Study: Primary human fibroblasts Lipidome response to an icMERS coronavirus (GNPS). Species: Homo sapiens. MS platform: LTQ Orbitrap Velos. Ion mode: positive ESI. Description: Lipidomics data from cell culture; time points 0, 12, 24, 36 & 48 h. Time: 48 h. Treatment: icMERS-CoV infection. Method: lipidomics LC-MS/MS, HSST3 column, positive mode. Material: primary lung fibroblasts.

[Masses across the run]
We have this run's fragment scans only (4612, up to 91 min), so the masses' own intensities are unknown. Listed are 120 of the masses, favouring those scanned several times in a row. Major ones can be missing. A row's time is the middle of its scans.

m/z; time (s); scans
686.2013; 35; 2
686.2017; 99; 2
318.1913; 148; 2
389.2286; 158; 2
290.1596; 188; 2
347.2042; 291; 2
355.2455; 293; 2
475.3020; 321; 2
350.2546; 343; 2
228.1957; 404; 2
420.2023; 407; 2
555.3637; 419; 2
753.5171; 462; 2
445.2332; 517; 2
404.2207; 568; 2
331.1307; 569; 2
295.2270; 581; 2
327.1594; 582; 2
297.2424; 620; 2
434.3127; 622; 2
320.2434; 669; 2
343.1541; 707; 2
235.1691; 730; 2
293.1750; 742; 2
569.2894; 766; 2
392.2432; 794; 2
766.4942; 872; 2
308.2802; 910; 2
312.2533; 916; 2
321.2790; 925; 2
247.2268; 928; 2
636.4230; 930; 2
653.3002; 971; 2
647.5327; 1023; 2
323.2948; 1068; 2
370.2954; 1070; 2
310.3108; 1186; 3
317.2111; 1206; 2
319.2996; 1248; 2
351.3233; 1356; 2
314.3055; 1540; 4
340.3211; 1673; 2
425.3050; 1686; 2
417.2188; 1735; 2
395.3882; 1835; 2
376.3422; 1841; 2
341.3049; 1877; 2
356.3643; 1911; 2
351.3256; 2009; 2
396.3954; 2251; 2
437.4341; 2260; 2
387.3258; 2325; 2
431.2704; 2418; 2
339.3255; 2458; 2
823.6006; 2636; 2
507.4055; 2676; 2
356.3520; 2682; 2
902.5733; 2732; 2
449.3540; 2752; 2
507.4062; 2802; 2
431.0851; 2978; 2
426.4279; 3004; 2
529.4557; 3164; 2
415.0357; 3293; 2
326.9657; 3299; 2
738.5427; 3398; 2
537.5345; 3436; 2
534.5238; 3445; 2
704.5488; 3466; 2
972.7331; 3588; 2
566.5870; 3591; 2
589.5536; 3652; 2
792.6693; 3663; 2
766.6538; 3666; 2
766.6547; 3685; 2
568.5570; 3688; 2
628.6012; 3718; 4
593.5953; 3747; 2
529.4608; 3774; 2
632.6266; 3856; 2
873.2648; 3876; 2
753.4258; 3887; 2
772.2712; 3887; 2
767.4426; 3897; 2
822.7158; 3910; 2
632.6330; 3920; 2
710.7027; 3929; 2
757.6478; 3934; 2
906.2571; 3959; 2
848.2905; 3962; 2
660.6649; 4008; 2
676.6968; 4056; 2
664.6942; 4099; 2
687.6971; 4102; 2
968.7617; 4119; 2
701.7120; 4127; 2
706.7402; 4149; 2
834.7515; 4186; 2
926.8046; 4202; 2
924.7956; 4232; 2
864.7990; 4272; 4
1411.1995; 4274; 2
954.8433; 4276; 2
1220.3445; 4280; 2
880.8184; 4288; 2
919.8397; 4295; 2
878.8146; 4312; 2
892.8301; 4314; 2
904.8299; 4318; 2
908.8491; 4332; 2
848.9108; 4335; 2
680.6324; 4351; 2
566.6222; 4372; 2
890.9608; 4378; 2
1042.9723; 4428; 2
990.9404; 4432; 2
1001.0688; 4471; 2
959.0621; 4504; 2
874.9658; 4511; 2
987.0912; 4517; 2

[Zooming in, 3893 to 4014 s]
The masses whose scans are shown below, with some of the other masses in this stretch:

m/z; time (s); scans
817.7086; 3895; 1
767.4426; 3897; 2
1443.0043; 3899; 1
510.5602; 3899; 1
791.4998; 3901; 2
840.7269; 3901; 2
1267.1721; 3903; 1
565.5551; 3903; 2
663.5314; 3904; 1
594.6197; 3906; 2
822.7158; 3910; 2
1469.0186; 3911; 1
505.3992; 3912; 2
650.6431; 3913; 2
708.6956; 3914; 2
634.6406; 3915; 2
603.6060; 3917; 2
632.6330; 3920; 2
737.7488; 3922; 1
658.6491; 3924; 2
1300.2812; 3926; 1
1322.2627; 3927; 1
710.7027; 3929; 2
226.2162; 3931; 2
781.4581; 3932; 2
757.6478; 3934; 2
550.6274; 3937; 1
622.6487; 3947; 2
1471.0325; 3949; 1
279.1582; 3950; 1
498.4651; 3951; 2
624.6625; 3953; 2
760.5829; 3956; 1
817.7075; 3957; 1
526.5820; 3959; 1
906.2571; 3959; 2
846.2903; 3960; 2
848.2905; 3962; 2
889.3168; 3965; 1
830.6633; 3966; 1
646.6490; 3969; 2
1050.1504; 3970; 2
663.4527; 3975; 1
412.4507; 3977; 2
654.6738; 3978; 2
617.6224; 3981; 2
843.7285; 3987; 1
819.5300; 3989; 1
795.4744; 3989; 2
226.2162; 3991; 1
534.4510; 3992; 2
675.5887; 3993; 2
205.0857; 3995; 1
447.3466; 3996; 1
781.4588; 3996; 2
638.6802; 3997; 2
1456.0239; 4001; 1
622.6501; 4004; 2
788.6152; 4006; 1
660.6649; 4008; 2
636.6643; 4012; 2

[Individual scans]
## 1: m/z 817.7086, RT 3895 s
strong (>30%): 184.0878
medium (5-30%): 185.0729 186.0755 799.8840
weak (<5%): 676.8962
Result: A weak lead: SM 42:0;O2, C47H97N2O6P, [M+H]+. This scan alone may not settle the call. Confidence 0.52.

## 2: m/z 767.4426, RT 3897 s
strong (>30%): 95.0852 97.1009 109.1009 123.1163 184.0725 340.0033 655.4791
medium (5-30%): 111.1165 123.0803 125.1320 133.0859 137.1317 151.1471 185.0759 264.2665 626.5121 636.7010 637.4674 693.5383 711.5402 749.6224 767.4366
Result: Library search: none. No confident formula. Low-mass fragments fit 137.1317 C10H17+, 125.1320 C9H17+, 123.1163 C9H15+, 111.1165 C8H15+, 109.1009 C8H13+, 97.1009 C7H13+, 95.0852 C7H11+.

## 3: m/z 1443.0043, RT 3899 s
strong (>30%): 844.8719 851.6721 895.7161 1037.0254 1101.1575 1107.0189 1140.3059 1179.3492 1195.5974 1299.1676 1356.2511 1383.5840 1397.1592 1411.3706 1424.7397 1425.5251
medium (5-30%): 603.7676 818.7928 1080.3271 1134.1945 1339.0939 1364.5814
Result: Tentative composition C79H146NO17P2+. This scan alone may not settle the call. Some main peaks are unassigned, so the spectrum may be mixed.

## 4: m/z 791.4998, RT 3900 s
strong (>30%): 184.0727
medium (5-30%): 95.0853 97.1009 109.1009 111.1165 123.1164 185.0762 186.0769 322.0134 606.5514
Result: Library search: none. No confident formula. Low-mass fragments fit 123.1164 C9H15+, 111.1165 C8H15+, 109.1009 C8H13+, 97.1009 C7H13+, 95.0853 C7H11+.

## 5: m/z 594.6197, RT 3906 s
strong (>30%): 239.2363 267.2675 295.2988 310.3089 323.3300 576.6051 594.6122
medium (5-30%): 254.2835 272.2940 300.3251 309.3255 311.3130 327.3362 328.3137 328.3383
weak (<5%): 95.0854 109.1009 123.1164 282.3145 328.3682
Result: Tentative composition C39H80NO2+. This scan alone may not settle the call. Confidence 0.61.
Assigned peaks:
- 95.0854: C7H11+
- 109.1009: C8H13+
- 239.2363: C16H31O+
- 254.2835: C17H36N+
- 267.2675: C18H35O+
- 272.2940: C17H38NO+
- 295.2988: C20H39O+
- 300.3251: C19H42NO+
- 310.3089: C20H40NO+
- 323.3300: C22H43O+
- 576.6051: C39H78NO+ (loss of H2O)
- 594.6122: C39H80NO2+ precursor

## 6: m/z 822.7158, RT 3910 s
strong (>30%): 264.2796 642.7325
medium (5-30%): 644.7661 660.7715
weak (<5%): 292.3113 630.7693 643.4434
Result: Ion formula C50H96NO7+; adduct and structure open. This scan alone may not settle the call. Some main peaks are unassigned, so the spectrum may be mixed.

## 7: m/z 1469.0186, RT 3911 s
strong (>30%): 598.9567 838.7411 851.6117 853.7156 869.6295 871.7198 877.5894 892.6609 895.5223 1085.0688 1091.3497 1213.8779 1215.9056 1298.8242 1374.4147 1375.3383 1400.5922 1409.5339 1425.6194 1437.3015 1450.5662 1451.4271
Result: Tentative composition C81H148NO17P2+. Some main peaks are unassigned, so the spectrum may be mixed.

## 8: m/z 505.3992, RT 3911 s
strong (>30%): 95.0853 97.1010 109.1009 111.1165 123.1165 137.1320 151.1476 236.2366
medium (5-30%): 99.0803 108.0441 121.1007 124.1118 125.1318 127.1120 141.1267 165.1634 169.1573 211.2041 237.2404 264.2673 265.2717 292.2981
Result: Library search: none. Candidate ion formulas, none certain: C30H53N2O4+, score 0.59. Top candidate: [M+H]+ of C30H52N2O4. Assuming C30H53N2O4+: peaks explained: 292.2981 C20H38N+, 264.2673 C18H34N+, 236.2366 C16H30N+, 211.2041 C14H27O+, 169.1573 C11H21O+, 165.1634 C12H21+, 151.1476 C11H19+, 141.1267 C9H17O+, 137.1320 C10H17+, 127.1120 C8H15O+, 125.1318 C9H17+, 124.1118 C8H14N+, 123.1165 C9H15+, 121.1007 C9H13+, 111.1165 C8H15+, 109.1009 C8H13+, 108.0441 C6H6NO+, 99.0803 C6H11O+, 97.1010 C7H13+, 95.0853 C7H11+.

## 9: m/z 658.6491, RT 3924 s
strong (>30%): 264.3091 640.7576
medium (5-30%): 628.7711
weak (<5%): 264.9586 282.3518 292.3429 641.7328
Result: Ion formula C44H84NO2+; adduct and structure open. This scan alone may not settle the call. Some main peaks are unassigned, so the spectrum may be mixed.

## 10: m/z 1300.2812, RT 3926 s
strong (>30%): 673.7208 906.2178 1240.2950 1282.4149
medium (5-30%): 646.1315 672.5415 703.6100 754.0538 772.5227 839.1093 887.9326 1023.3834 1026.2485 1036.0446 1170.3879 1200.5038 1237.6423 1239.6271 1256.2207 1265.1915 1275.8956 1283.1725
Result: Tentative composition C84H167N2O6+. This ion alone may not settle the call. Some main peaks are unassigned, so the spectrum may be mixed.

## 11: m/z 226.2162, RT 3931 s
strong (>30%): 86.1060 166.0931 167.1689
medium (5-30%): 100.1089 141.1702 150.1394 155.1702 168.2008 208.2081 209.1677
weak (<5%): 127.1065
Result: Tentative composition C14H28NO+. Some main peaks are unassigned, so the spectrum may be mixed.

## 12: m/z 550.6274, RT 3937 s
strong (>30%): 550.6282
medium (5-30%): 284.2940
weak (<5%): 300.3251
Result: Tentative composition C38H80N+. This scan alone may not settle the call.

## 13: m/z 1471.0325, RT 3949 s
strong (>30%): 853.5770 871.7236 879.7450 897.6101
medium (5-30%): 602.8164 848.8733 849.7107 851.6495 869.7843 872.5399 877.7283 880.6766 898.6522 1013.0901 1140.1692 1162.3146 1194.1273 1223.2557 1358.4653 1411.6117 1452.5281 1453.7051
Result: Tentative composition C81H150NO17P2+. This scan alone may not settle the call. Some main peaks are unassigned, so the spectrum may be mixed.

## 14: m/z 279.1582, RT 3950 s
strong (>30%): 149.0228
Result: Tentatively Dibutyl phthalate, CCCCOC(=O)c1ccccc1C(=O)OCCCC or a related isomer (C16H22O4, [M+H]+). Confidence 0.52.
Assigned peaks:
- 149.0228: C8H5O3+

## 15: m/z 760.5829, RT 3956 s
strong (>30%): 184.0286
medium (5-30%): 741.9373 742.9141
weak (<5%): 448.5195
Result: Tentative composition C42H83NO8P+. This scan alone may not settle the call. Confidence 0.84.
Assigned peaks:
- 184.0286: C8H9O3P+•

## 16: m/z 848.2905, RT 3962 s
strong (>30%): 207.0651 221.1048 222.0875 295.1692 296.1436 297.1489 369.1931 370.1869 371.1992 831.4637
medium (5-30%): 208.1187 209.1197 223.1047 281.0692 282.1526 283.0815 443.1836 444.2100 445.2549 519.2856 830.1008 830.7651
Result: Likely siloxane background ion. This scan alone may not settle the call. Confidence 0.93.

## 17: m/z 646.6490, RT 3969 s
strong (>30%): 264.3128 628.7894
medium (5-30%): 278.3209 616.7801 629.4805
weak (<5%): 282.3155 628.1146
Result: Ion formula C43H84NO2+; adduct and structure open. This scan alone may not settle the call. Some main peaks are unassigned, so the spectrum may be mixed.

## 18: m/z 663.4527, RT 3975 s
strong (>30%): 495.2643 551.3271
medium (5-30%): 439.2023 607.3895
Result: [M+H]+ of C42H63O4P; probably Tris(2,4-di-tert-butylphenyl)phosphate, CC(C)(C)c1ccc(OP(=O)(Oc2ccc(C(C)(C)C)cc2C(C)(C)C)Oc2ccc(C(C)(C)C)cc2C(C)(C)C)c(C(C)(C)C)c1 or a near isomer. Confidence 0.75. Likely class: Organic phosphoric acids and derivatives.
Chance of each structure for C42H63O4P [M+H]+:
- Tris(2,4-di-tert-butylphenyl)phosphate, CC(C)(C)c1ccc(OP(=O)(Oc2ccc(C(C)(C)C)cc2C(C)(C)C)Oc2ccc(C(C)(C)C)cc2C(C)(C)C)c(C(C)(C)C)c1 40%
- tris(3,5-ditert-butylphenyl) phosphate, CC(C)(C)c1cc(OP(=O)(Oc2cc(C(C)(C)C)cc(C(C)(C)C)c2)Oc2cc(C(C)(C)C)cc(C(C)(C)C)c2)cc(C(C)(C)C)c1 4%
- none of these 56%
Assigned peaks:
- 439.2023: C26H32O4P+
- 495.2643: C30H40O4P+
- 551.3271: C34H48O4P+
- 607.3895: C38H56O4P+ (loss of C4H8)

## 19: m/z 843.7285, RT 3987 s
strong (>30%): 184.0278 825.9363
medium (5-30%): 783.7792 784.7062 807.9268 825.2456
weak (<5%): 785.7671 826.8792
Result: Tentative composition C49H100N2O6P+. This scan alone may not settle the call. Confidence 0.73.
Assigned peaks:
- 184.0278: C8H9O3P+•

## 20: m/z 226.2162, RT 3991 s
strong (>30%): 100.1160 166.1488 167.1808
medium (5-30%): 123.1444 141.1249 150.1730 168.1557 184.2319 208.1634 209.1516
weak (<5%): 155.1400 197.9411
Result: Tentative composition C14H28NO+. Some main peaks are unassigned, so the spectrum may be mixed.

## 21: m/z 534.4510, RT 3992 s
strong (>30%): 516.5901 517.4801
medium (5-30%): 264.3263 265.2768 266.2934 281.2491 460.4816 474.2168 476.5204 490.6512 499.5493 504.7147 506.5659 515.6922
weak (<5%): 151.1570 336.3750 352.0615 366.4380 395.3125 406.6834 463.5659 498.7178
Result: Tentative composition C33H60NO4+. This scan alone may not settle the call.

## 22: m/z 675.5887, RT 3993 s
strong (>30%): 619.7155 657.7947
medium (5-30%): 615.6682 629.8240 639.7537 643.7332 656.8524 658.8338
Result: Tentative composition C43H79O5+. This scan alone may not settle the call.

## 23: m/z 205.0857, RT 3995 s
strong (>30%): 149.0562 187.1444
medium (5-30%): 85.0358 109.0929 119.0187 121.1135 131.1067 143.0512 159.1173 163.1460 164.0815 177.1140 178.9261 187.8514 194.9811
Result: Ion formula C12H13O3+; adduct and structure open. This scan alone may not settle the call. Some main peaks are unassigned, so the spectrum may be mixed.

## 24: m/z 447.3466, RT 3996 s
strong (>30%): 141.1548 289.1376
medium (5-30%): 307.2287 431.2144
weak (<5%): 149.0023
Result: Tentative composition C28H47O4+. Some main peaks are unassigned, so the spectrum may be mixed.

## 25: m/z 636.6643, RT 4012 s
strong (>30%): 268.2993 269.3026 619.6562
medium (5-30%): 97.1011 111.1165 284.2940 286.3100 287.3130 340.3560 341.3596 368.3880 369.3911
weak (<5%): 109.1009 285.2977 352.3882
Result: C42H86NO2+; most likely C42H85NO2 as [M+H]+. No structure assigned. Confidence 0.98.
Chance of each structure for C42H85NO2 [M+H]+:
- N-[(2S,3R)-3-hydroxyoctadecan-2-yl]tetracosanamide, CCCCCCCCCCCCCCCCCCCCCCCC(=O)NC(C)C(O)CCCCCCCCCCCCCCC 21%
- none of these 79%
Assigned peaks:
- 97.1011: C7H13+
- 111.1165: C8H15+
- 268.2993: C18H38N+
- 284.2940: C18H38NO+
- 286.3100: C18H40NO+
- 340.3560: C22H46NO+
- 368.3880: C24H50NO+

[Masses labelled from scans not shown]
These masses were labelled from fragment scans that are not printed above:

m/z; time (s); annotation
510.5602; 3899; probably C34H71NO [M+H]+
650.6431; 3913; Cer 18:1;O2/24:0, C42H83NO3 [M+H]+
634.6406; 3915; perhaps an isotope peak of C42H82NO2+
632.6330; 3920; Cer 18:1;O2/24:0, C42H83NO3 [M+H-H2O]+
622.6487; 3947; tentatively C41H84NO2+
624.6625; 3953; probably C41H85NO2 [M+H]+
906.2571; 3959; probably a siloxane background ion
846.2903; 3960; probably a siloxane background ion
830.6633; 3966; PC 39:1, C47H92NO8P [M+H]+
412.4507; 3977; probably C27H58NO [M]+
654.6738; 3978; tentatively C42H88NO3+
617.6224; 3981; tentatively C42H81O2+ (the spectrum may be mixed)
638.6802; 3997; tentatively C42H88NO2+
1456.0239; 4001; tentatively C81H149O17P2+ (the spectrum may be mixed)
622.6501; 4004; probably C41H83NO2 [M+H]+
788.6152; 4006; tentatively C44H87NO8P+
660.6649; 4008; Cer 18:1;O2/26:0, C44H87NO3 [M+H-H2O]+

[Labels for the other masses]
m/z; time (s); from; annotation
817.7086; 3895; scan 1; tentatively SM 42:0;O2, C47H97N2O6P [M+H]+
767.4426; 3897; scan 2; not assigned
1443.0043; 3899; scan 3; tentatively C79H146NO17P2+ (the spectrum may be mixed)
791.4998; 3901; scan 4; not assigned
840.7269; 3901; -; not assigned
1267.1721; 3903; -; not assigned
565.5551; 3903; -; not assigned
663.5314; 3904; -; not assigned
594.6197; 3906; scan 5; tentatively C39H80NO2+
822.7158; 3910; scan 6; probably C50H96NO7+ (the spectrum may be mixed)
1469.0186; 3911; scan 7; tentatively C81H148NO17P2+ (the spectrum may be mixed)
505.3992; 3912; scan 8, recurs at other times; not assigned (perhaps background, or a peak's tail)
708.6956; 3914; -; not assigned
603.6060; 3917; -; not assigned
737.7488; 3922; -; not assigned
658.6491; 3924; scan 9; probably C44H84NO2+ (the spectrum may be mixed)
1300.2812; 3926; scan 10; tentatively C84H167N2O6+ (the spectrum may be mixed)
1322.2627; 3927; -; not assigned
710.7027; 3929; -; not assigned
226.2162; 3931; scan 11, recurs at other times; tentatively C14H28NO+ (the spectrum may be mixed) (perhaps background, or a peak's tail)
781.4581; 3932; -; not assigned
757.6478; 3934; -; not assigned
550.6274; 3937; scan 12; tentatively C38H80N+
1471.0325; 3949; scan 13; tentatively C81H150NO17P2+ (the spectrum may be mixed)
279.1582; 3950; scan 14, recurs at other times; tentatively Dibutyl phthalate or an isomer, C16H22O4 [M+H]+, usually a lab contaminant (perhaps background, or a peak's tail)
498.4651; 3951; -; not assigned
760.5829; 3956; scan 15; tentatively C42H83NO8P+
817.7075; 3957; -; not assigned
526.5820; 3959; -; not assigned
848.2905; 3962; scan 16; probably a siloxane background ion
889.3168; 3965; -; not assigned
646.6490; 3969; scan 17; probably C43H84NO2+ (the spectrum may be mixed)
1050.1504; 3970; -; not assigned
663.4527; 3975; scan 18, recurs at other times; likely Tris(2,4-di-tert-butylphenyl)phosphate or an isomer, C42H63O4P [M+H]+, usually a lab contaminant (perhaps background, or a peak's tail)
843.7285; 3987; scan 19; tentatively C49H100N2O6P+
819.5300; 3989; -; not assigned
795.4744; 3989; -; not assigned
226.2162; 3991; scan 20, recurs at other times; tentatively C14H28NO+ (the spectrum may be mixed) (perhaps background, or a peak's tail)
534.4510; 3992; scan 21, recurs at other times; tentatively C33H60NO4+ (perhaps background, or a peak's tail)
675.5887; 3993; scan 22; tentatively C43H79O5+
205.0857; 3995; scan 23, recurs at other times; probably C12H13O3+ (the spectrum may be mixed) (perhaps background, or a peak's tail)
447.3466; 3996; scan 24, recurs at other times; tentatively C28H47O4+ (the spectrum may be mixed) (perhaps background, or a peak's tail)
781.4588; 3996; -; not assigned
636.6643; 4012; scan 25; probably C42H85NO2 [M+H]+